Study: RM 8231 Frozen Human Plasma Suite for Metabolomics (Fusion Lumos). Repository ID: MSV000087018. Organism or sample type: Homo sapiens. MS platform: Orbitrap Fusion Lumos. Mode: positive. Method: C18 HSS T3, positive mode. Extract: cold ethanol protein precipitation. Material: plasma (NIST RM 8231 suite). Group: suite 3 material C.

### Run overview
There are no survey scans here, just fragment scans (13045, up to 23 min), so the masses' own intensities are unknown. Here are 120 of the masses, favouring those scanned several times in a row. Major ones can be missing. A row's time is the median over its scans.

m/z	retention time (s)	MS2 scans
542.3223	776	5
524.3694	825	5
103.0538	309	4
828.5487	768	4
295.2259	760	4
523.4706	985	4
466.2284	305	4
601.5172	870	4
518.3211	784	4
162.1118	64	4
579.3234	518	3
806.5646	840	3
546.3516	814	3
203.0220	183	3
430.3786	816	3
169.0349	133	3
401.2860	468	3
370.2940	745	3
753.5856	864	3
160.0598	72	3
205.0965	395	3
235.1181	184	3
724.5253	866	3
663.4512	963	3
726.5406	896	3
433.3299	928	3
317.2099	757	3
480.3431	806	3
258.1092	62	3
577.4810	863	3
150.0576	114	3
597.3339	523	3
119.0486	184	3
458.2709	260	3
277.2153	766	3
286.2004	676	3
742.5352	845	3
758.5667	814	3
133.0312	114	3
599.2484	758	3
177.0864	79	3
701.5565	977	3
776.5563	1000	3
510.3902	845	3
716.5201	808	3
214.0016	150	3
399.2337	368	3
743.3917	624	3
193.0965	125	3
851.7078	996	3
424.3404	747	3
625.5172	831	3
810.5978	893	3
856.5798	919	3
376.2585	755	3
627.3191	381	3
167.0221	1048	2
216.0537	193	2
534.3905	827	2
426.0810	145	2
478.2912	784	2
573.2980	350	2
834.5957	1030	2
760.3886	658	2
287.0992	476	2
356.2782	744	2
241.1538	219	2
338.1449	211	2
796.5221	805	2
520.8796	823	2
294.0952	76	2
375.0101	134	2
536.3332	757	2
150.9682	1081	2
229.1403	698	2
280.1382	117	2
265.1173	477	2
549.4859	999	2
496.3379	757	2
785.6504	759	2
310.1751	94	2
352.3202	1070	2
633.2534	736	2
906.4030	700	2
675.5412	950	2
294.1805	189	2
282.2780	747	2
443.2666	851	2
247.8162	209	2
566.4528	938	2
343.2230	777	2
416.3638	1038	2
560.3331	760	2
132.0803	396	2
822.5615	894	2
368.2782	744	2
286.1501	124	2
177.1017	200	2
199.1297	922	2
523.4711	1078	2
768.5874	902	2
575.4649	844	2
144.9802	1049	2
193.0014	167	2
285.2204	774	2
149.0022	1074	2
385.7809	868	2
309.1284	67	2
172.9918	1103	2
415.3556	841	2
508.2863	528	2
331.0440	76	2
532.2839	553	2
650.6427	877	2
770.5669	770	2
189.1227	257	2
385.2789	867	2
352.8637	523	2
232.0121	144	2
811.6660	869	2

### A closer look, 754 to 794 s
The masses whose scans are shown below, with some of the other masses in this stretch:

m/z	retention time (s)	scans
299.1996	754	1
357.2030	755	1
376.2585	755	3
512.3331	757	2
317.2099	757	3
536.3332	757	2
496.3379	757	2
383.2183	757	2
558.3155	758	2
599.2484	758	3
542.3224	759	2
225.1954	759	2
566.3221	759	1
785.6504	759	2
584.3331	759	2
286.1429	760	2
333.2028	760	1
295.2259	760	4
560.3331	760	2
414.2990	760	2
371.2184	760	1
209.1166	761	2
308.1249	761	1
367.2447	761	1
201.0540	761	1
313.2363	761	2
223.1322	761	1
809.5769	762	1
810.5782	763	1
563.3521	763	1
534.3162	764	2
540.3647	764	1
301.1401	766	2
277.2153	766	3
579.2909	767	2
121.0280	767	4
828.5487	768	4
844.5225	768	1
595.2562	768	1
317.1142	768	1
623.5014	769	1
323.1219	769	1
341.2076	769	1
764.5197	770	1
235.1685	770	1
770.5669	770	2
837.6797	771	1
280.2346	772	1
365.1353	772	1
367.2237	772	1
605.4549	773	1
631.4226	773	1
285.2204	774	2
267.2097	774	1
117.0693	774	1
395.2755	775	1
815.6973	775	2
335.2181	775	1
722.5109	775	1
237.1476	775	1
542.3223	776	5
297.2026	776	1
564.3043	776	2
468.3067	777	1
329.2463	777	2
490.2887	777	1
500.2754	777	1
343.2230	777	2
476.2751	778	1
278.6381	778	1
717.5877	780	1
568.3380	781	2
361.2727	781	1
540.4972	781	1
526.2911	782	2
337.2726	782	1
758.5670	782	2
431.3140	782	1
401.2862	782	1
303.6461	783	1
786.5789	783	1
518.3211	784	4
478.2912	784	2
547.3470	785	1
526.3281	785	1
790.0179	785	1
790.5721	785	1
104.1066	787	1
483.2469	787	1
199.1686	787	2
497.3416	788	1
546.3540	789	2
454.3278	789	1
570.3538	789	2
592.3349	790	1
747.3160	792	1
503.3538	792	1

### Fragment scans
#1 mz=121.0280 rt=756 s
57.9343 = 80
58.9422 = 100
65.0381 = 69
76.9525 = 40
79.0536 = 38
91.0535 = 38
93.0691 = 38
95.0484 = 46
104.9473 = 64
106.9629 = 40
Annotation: Tentative composition C7H5O2+. Some main peaks are unassigned, so the spectrum may be mixed.

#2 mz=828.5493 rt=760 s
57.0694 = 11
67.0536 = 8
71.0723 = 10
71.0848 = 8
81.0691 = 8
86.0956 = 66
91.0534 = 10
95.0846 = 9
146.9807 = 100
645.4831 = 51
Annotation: Likely formula C46H80NO8P ([M+Na]+, ion C46H80NNaO8P+). Class: Glycerophospholipids.
Peaks:
  57.0694 = C4H9+
  67.0536 = C5H7+
  71.0848 = C5H11+
  81.0691 = C6H9+
  86.0956 = C5H12N+
  91.0534 = C7H7+
  95.0846 = C7H11+
  146.9807 = C2H5NaO4P+

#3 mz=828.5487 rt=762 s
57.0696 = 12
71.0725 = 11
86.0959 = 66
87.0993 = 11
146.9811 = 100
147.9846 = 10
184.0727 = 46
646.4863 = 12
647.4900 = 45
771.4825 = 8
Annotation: Likely formula C46H80NO8P ([M+Na]+, ion C46H80NNaO8P+). Class: Glycerophospholipids.
Peaks:
  57.0696 = C4H9+
  86.0959 = C5H12N+
  146.9811 = C2H5NaO4P+

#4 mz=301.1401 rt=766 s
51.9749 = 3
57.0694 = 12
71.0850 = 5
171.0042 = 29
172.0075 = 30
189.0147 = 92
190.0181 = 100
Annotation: Composition C16H22NaO4+; not identified further. Class: Benzene and substituted derivatives.
Peaks:
  57.0694 = C4H9+
  71.0850 = C5H11+
  189.0147 = C8H6NaO4+

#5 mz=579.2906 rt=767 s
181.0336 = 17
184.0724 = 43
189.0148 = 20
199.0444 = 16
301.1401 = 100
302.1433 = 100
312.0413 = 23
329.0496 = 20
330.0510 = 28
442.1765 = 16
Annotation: Unassigned.

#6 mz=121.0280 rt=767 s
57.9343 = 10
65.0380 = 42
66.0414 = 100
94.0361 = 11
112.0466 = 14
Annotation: Composition C7H5O2+; not identified further. Some main peaks are unassigned, so the spectrum may be mixed.

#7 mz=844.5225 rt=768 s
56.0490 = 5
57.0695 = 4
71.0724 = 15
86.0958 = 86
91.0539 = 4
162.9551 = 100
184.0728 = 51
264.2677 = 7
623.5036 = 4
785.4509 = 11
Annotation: Appears at about the same time as scan 2, and together they fit one molecule, C46H80NO8P, as [M+Na]+ there and [M+K]+ here. The ion is then C46H80KNO8P+.
Peaks:
  56.0490 = C3H6N+
  57.0695 = C4H9+
  86.0958 = C5H12N+
  91.0539 = C7H7+
  162.9551 = C2H5KO4P+
  264.2677 = C18H34N+

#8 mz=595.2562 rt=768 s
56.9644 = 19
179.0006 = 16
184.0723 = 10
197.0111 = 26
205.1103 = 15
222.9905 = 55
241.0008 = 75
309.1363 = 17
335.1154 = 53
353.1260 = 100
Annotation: Tentative formulas, best first: C31H39N4O6S+ 0.09.

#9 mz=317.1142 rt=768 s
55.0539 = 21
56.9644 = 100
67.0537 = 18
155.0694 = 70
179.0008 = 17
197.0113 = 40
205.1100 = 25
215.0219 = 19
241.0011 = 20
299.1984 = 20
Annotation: Tentative composition C16H22KO4+. Another ion of the same compound would help confirm this.

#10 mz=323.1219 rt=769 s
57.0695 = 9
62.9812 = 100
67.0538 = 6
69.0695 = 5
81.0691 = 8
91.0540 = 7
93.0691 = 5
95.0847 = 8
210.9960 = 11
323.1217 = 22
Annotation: Fragments with one fitting formula: 95.0847 C7H11+, 93.0691 C7H9+, 91.0540 C7H7+, 81.0691 C6H9+, 69.0695 C5H9+, 67.0538 C5H7+, 57.0695 C4H9+.

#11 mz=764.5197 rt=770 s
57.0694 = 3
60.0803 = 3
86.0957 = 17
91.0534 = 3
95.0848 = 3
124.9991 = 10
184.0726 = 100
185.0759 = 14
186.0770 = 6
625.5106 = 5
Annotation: Tentative composition C43H75NO8P+. Class: Glycerophospholipids.
Peaks:
  86.0957 = C5H12N+
  124.9991 = C2H6O4P+
  184.0726 = C5H15NO4P+

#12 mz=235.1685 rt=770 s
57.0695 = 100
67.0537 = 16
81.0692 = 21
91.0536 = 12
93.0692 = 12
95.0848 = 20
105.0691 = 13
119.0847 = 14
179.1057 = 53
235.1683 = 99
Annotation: Tentatively 3,5-Ditert-butyl-4-hydroxybenzaldehyde, CC(C)(C)c1cc(C=O)cc(C(C)(C)C)c1O or a related isomer (C15H22O2, [M+H]+).
Candidates for C15H22O2 [M+H]+, with the chance of each:
  3,5-Ditert-butyl-4-hydroxybenzaldehyde, CC(C)(C)c1cc(C=O)cc(C(C)(C)C)c1O, p=26%
  3,5-Di-tert-butylsalicylaldehyde, CC(C)(C)c1cc(C=O)c(O)c(C(C)(C)C)c1, p=12%
  other, p=62%
Peaks:
  57.0695 = C4H9+
  67.0537 = C5H7+
  81.0692 = C6H9+
  91.0536 = C7H7+
  93.0692 = C7H9+
  95.0848 = C7H11+
  105.0691 = C8H9+
  119.0847 = C9H11+
  179.1057 = C11H15O2+ loss of C4H8
  235.1683 = precursor

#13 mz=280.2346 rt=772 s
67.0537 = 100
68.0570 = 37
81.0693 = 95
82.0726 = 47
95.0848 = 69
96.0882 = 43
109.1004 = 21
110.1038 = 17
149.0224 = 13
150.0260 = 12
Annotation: Composition C18H31O2+; not identified further. Class: Fatty Acyls. The selected precursor is its M+1 isotope peak.

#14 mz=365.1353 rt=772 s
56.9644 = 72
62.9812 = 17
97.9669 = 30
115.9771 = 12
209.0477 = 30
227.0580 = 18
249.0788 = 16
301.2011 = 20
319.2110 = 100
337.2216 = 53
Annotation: Tentative composition C20H22NaO5+. A better scan would help confirm this. Some main peaks are unassigned, so the spectrum may be mixed.

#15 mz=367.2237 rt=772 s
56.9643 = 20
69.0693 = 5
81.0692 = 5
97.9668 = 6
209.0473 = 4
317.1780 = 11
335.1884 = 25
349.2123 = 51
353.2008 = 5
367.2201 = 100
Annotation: Tentative composition C22H32NaO3+. A better scan would help confirm this.

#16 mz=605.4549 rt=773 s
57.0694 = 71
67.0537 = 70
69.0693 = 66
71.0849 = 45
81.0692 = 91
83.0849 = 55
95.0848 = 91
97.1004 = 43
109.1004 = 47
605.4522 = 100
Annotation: Fragments with one fitting formula: 109.1004 C8H13+, 97.1004 C7H13+, 95.0848 C7H11+, 83.0849 C6H11+, 81.0692 C6H9+, 71.0849 C5H11+, 69.0693 C5H9+, 67.0537 C5H7+, 57.0694 C4H9+.

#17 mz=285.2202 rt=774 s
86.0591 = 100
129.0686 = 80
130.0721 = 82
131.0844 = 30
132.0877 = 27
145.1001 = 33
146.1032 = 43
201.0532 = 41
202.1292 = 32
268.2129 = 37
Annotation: Composition C20H29O+; not identified further. A better scan would help confirm this. Some main peaks are unassigned, so the spectrum may be mixed.

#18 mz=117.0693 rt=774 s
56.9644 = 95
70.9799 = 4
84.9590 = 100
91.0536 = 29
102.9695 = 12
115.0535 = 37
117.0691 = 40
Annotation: Tentative composition C9H9+. The call may need more than this one scan. Some main peaks are unassigned, so the spectrum may be mixed.

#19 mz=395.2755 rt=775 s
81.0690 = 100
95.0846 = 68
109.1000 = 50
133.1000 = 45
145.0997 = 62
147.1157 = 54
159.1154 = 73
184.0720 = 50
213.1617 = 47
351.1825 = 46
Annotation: Fragments with one fitting formula: 159.1154 C12H15+, 147.1157 C11H15+, 133.1000 C10H13+, 109.1000 C8H13+, 95.0846 C7H11+, 81.0690 C6H9+.

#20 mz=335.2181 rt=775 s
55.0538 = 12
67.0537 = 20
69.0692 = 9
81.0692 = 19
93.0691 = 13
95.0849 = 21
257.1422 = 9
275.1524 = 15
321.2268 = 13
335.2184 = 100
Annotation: Likely formula C18H32O4 ([M+Na]+, ion C18H32NaO4+).
Peaks:
  55.0538 = C4H7+
  67.0537 = C5H7+
  69.0692 = C5H9+
  81.0692 = C6H9+
  93.0691 = C7H9+
  95.0849 = C7H11+
  335.2184 = precursor

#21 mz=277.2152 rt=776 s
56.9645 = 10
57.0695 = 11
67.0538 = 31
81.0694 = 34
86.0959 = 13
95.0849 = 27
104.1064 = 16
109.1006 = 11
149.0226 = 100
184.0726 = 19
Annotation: Fragments with one fitting formula: 109.1006 C8H13+, 95.0849 C7H11+, 86.0959 C5H12N+, 81.0694 C6H9+, 67.0538 C5H7+, 57.0695 C4H9+.

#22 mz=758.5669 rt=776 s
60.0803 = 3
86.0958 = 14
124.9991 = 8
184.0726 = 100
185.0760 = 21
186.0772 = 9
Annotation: A weak lead: PC 34:2, C42H80NO8P, [M+H]+.
Peaks:
  86.0958 = C5H12N+
  124.9991 = C2H6O4P+
  184.0726 = C5H15NO4P+

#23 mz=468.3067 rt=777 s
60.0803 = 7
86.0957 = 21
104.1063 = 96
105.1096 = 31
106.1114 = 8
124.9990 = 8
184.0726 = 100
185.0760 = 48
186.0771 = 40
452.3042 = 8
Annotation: lysophosphatidylcholine; LPC 14:0; C22H46NO7P; [M+H]+.
Peaks:
  60.0803 = C3H10N+
  86.0957 = C5H12N+
  104.1063 = C5H14NO+
  124.9990 = C2H6O4P+
  184.0726 = C5H15NO4P+

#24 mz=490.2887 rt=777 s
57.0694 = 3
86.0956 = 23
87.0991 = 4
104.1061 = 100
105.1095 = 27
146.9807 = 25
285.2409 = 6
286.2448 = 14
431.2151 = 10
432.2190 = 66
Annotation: Appears at about the same time as scan 23, and the two masses fit one molecule, C22H46NO7P, as [M+H]+ there and [M+Na]+ here. A weak lead: LPC 14:0, C22H46NO7P, [M+Na]+.
Peaks:
  86.0956 = C5H12N+
  104.1061 = C5H14NO+
  146.9807 = C2H5NaO4P+
  285.2409 = C17H33O3+
  431.2151 = C19H37NaO7P+ loss of C3H9N

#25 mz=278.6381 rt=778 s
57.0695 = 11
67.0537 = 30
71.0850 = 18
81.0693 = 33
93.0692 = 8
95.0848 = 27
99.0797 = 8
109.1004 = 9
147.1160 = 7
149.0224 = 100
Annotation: Fragments with one fitting formula: 71.0850 C5H11+, 67.0537 C5H7+, 57.0695 C4H9+.

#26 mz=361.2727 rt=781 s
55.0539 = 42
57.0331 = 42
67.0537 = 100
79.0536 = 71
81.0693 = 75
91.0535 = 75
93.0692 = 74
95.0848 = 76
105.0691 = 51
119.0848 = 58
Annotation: Composition C23H37O3+; not identified further.
Peaks:
  55.0539 = C4H7+
  57.0331 = C3H5O+
  67.0537 = C5H7+
  79.0536 = C6H7+
  81.0693 = C6H9+
  91.0535 = C7H7+
  93.0692 = C7H9+
  95.0848 = C7H11+
  105.0691 = C8H9+
  119.0848 = C9H11+

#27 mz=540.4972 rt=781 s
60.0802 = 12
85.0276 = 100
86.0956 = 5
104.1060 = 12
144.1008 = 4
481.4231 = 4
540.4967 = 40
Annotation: CAR 26:0, C33H65NO4, [M+H]+; acylcarnitine by its class-specific fragments.
Peaks:
  60.0802 = C3H10N+
  85.0276 = C4H5O2+
  86.0956 = C5H12N+
  104.1060 = C5H14NO+
  481.4231 = C30H57O4+ loss of C3H9N
  540.4967 = precursor

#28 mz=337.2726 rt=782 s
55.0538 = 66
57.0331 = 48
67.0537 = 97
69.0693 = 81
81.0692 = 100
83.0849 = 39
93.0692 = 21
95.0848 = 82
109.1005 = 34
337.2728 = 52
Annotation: Composition C21H37O3+; not identified further. Possibly formed in the source.
Peaks:
  55.0538 = C4H7+
  57.0331 = C3H5O+
  67.0537 = C5H7+
  69.0693 = C5H9+
  81.0692 = C6H9+
  83.0849 = C6H11+
  93.0692 = C7H9+
  95.0848 = C7H11+
  109.1005 = C8H13+
  337.2728 = precursor

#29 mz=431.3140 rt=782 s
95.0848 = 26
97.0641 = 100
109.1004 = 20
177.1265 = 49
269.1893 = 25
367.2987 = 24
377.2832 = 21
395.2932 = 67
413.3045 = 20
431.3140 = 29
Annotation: CC(CCCC(C)C1CCC2C3C(O)CC4=CC(=O)CCC4(C)C3CCC12C)C(=O)O; C27H42O4, [M+H]+. No standard was run. Class: Steroids and steroid derivatives.
Candidates for C27H42O4 [M+H]+, with the chance of each:
  CC(CCCC(C)C1CCC2C3C(O)CC4=CC(=O)CCC4(C)C3CCC12C)C(=O)O, p=95%
  other, p=5%
Peaks:
  95.0848 = C7H11+
  97.0641 = C6H9O+
  109.1004 = C8H13+
  177.1265 = C12H17O+
  431.3140 = precursor

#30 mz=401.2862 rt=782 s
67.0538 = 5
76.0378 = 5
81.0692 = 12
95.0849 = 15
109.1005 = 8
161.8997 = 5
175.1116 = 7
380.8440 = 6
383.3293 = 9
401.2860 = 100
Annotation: Tentatively isoleucylleucylarginine, CCC(C)C(N)C(=O)NC(CC(C)C)C(=O)NC(CCCN=C(N)N)C(=O)O or a related isomer (C18H36N6O4, [M+H]+). The call may need more than this one scan.
Peaks:
  67.0538 = C5H7+
  81.0692 = C6H9+
  95.0849 = C7H11+
  109.1005 = C8H13+
  175.1116 = C12H15O+
  401.2860 = precursor

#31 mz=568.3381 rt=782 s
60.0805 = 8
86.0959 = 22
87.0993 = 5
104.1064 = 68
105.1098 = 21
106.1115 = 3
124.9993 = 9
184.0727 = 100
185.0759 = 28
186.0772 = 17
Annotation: [M+H]+ of LPC 22:6, C30H50NO7P (rule-based lipid annotation). Double-bond position and branching are not determined.
Peaks:
  60.0805 = C3H10N+
  86.0959 = C5H12N+
  104.1064 = C5H14NO+
  124.9993 = C2H6O4P+
  184.0727 = C5H15NO4P+

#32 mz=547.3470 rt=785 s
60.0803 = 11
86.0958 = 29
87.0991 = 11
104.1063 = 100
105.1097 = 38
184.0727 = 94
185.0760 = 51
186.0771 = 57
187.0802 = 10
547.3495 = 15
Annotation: Ion C27H52N2O7P+; neutral C27H51N2O7P, RDBE 4; structure open.
Peaks:
  60.0803 = C3H10N+
  86.0958 = C5H12N+
  104.1063 = C5H14NO+
  184.0727 = C5H15NO4P+
  186.0771 = C11H10N2O+•
  547.3495 = precursor

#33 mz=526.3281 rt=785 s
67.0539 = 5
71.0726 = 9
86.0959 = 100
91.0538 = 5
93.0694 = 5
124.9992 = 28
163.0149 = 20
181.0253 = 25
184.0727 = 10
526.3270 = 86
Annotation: Composition C28H49NO6P+; not identified further. Another ion of the same compound would help confirm this.
Peaks:
  67.0539 = C5H7+
  86.0959 = C5H12N+
  91.0538 = C7H7+
  93.0694 = C7H9+
  124.9992 = C2H6O4P+
  163.0149 = C5H8O4P+
  181.0253 = C5H10O5P+
  184.0727 = C5H15NO4P+
  526.3270 = precursor

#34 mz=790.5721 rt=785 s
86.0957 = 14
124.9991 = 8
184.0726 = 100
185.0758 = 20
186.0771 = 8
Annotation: Level 3: PC O-38:7 | C46H80NO7P | [M+H]+.
Peaks:
  86.0957 = C5H12N+
  124.9991 = C2H6O4P+
  184.0726 = C5H15NO4P+

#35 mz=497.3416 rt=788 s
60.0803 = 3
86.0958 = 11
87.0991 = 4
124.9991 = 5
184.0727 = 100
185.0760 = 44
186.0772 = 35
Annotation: Composition C24H51NO7P+; not identified further. Class: Glycerophospholipids. The selected precursor is its M+1 isotope peak.

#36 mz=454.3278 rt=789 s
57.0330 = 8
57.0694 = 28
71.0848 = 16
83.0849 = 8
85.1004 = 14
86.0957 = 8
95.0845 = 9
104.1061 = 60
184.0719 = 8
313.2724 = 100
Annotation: Tentative composition C22H49NO6P+. Class: Glycerophospholipids.
Peaks:
  57.0330 = C3H5O+
  57.0694 = C4H9+
  71.0848 = C5H11+
  83.0849 = C6H11+
  85.1004 = C6H13+
  86.0957 = C5H12N+
  95.0845 = C7H11+
  104.1061 = C5H14NO+
  184.0719 = C5H15NO4P+
  313.2724 = C19H37O3+

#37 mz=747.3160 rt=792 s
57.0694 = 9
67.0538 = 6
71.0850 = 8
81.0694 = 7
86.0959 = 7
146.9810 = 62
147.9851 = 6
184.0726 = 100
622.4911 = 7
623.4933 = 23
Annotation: Fragments with one fitting formula: 86.0959 C5H12N+, 81.0694 C6H9+, 71.0850 C5H11+, 67.0538 C5H7+, 57.0694 C4H9+.

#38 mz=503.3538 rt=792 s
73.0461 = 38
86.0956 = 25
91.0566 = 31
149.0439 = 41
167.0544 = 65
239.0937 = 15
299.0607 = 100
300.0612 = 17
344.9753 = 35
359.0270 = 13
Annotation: Fragments with one fitting formula: 149.0439 C5H9O5+, 86.0956 C5H12N+. Often a marker: 86.0956 (leucine or isoleucine immonium); isomers are possible.

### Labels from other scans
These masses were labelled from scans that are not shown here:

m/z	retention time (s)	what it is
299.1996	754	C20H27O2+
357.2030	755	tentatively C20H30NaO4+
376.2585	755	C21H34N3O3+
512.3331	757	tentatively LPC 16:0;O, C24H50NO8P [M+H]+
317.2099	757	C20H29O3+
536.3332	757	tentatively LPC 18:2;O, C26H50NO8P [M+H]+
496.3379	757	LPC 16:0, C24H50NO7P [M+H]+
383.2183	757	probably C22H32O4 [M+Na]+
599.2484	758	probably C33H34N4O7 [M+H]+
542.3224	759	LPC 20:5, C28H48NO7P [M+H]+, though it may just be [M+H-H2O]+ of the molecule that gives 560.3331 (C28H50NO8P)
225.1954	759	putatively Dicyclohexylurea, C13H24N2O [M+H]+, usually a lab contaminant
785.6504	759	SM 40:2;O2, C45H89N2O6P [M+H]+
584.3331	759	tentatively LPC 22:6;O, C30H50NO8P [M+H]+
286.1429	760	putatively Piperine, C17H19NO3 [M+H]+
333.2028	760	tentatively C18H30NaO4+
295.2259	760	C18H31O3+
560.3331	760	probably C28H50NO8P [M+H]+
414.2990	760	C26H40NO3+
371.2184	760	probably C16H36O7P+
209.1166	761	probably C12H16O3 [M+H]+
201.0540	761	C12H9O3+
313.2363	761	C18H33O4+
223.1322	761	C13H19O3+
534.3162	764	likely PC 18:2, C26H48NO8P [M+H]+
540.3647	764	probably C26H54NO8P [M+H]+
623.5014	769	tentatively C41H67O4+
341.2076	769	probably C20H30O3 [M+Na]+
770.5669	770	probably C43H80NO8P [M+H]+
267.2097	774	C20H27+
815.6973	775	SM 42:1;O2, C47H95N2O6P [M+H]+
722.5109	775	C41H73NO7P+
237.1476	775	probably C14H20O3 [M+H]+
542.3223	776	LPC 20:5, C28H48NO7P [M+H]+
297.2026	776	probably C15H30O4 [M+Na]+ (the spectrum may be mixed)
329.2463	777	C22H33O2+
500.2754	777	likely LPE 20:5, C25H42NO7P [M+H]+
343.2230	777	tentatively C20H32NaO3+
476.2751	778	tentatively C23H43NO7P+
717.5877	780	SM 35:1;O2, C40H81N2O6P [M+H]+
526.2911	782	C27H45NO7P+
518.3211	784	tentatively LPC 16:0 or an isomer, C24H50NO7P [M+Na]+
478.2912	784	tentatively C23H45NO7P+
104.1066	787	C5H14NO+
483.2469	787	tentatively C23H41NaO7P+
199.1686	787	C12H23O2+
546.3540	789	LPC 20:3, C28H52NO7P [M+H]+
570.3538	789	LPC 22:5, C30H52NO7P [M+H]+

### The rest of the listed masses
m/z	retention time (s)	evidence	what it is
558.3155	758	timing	probably [M+Na]+ of the molecule that gives 536.3332 (tentatively LPC 18:2;O)
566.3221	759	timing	probably [M+H-H2O]+ of the molecule that gives 584.3331 (tentatively LPC 22:6;O)
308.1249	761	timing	probably [M+Na]+ of the molecule that gives 286.1429 (putatively Piperine)
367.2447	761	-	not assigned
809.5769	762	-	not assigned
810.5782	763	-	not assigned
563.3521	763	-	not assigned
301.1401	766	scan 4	C16H22NaO4+
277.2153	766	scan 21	not assigned
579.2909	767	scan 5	not assigned
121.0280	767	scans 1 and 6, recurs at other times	tentatively C7H5O2+ (the spectrum may be mixed) (perhaps background, or a peak's tail)
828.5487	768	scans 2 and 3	probably C46H80NO8P [M+Na]+
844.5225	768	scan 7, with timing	probably [M+K]+ of the molecule that gives 828.5487 (C46H80NO8P)
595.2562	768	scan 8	not assigned
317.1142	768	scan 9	tentatively C16H22KO4+
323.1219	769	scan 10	not assigned
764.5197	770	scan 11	tentatively C43H75NO8P+
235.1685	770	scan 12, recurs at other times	tentatively 3,5-Ditert-butyl-4-hydroxybenzaldehyde or an isomer, C15H22O2 [M+H]+, usually a lab contaminant (perhaps background, or a peak's tail)
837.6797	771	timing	probably [M+Na]+ of the molecule that gives 815.6973 (SM 42:1;O2)
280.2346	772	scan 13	perhaps an isotope peak of C18H31O2+
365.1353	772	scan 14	tentatively C20H22NaO5+ (the spectrum may be mixed)
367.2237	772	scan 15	tentatively C22H32NaO3+
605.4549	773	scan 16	not assigned
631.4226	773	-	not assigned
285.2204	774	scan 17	probably C20H29O+ (the spectrum may be mixed)
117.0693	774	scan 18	tentatively C9H9+ (the spectrum may be mixed)
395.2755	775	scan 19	not assigned
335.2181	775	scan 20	probably C18H32O4 [M+Na]+
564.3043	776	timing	probably [M+Na]+ of the molecule that gives 542.3223 (LPC 20:5)
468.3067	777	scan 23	LPC 14:0, C22H46NO7P [M+H]+
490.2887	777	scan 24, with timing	probably [M+Na]+ of the molecule that gives 468.3067 (LPC 14:0)
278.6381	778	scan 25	not assigned
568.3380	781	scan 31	LPC 22:6, C30H50NO7P [M+H]+
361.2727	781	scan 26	C23H37O3+
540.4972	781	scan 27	CAR 26:0, C33H65NO4 [M+H]+
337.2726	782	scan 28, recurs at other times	C21H37O3+ (perhaps background, or a peak's tail)
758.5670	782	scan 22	tentatively PC 34:2, C42H80NO8P [M+H]+
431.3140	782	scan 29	CC(CCCC(C)C1CCC2C3C(O)CC4=CC(=O)CCC4(C)C3CCC12C)C(=O)O, C27H42O4 [M+H]+
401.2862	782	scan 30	tentatively isoleucylleucylarginine or an isomer, C18H36N6O4 [M+H]+
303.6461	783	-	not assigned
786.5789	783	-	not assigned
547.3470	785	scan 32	C27H52N2O7P+
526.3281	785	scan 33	probably C28H49NO6P+
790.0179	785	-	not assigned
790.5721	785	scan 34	PC O-38:7, C46H80NO7P [M+H]+
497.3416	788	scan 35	perhaps an isotope peak of C24H51NO7P+
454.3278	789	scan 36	tentatively C22H49NO6P+
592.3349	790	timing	probably [M+Na]+ of the molecule that gives 570.3538 (LPC 22:5)
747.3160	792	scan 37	not assigned
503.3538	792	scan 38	not assigned

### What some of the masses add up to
- At 757 s, 2 masses probably come from one molecule, tentatively LPC 18:2;O (C26H50NO8P): 536.3332 [M+H]+ and 558.3155 [M+Na]+.
- At 759 s, 2 masses probably come from one molecule, tentatively LPC 22:6;O (C30H50NO8P): 584.3331 [M+H]+ and 566.3221 [M+H-H2O]+.
- At 760 s, 2 masses probably come from one molecule, putatively Piperine (C17H19NO3): 286.1429 [M+H]+ and 308.1249 [M+Na]+.
- At 768 s, 2 masses probably come from one molecule, C46H80NO8P: 828.5487 [M+Na]+ and 844.5225 [M+K]+.
- At 775 s, 2 masses probably come from one molecule, SM 42:1;O2 (C47H95N2O6P): 815.6973 [M+H]+ and 837.6797 [M+Na]+.
- At 776 s, 2 masses probably come from one molecule, LPC 20:5 (C28H48NO7P): 542.3223 [M+H]+ and 564.3043 [M+Na]+.
- At 777 s, 2 masses probably come from one molecule, LPC 14:0 (C22H46NO7P): 468.3067 [M+H]+ and 490.2887 [M+Na]+.
- At 789 s, 2 masses probably come from one molecule, LPC 22:5 (C30H52NO7P): 570.3538 [M+H]+ and 592.3349 [M+Na]+.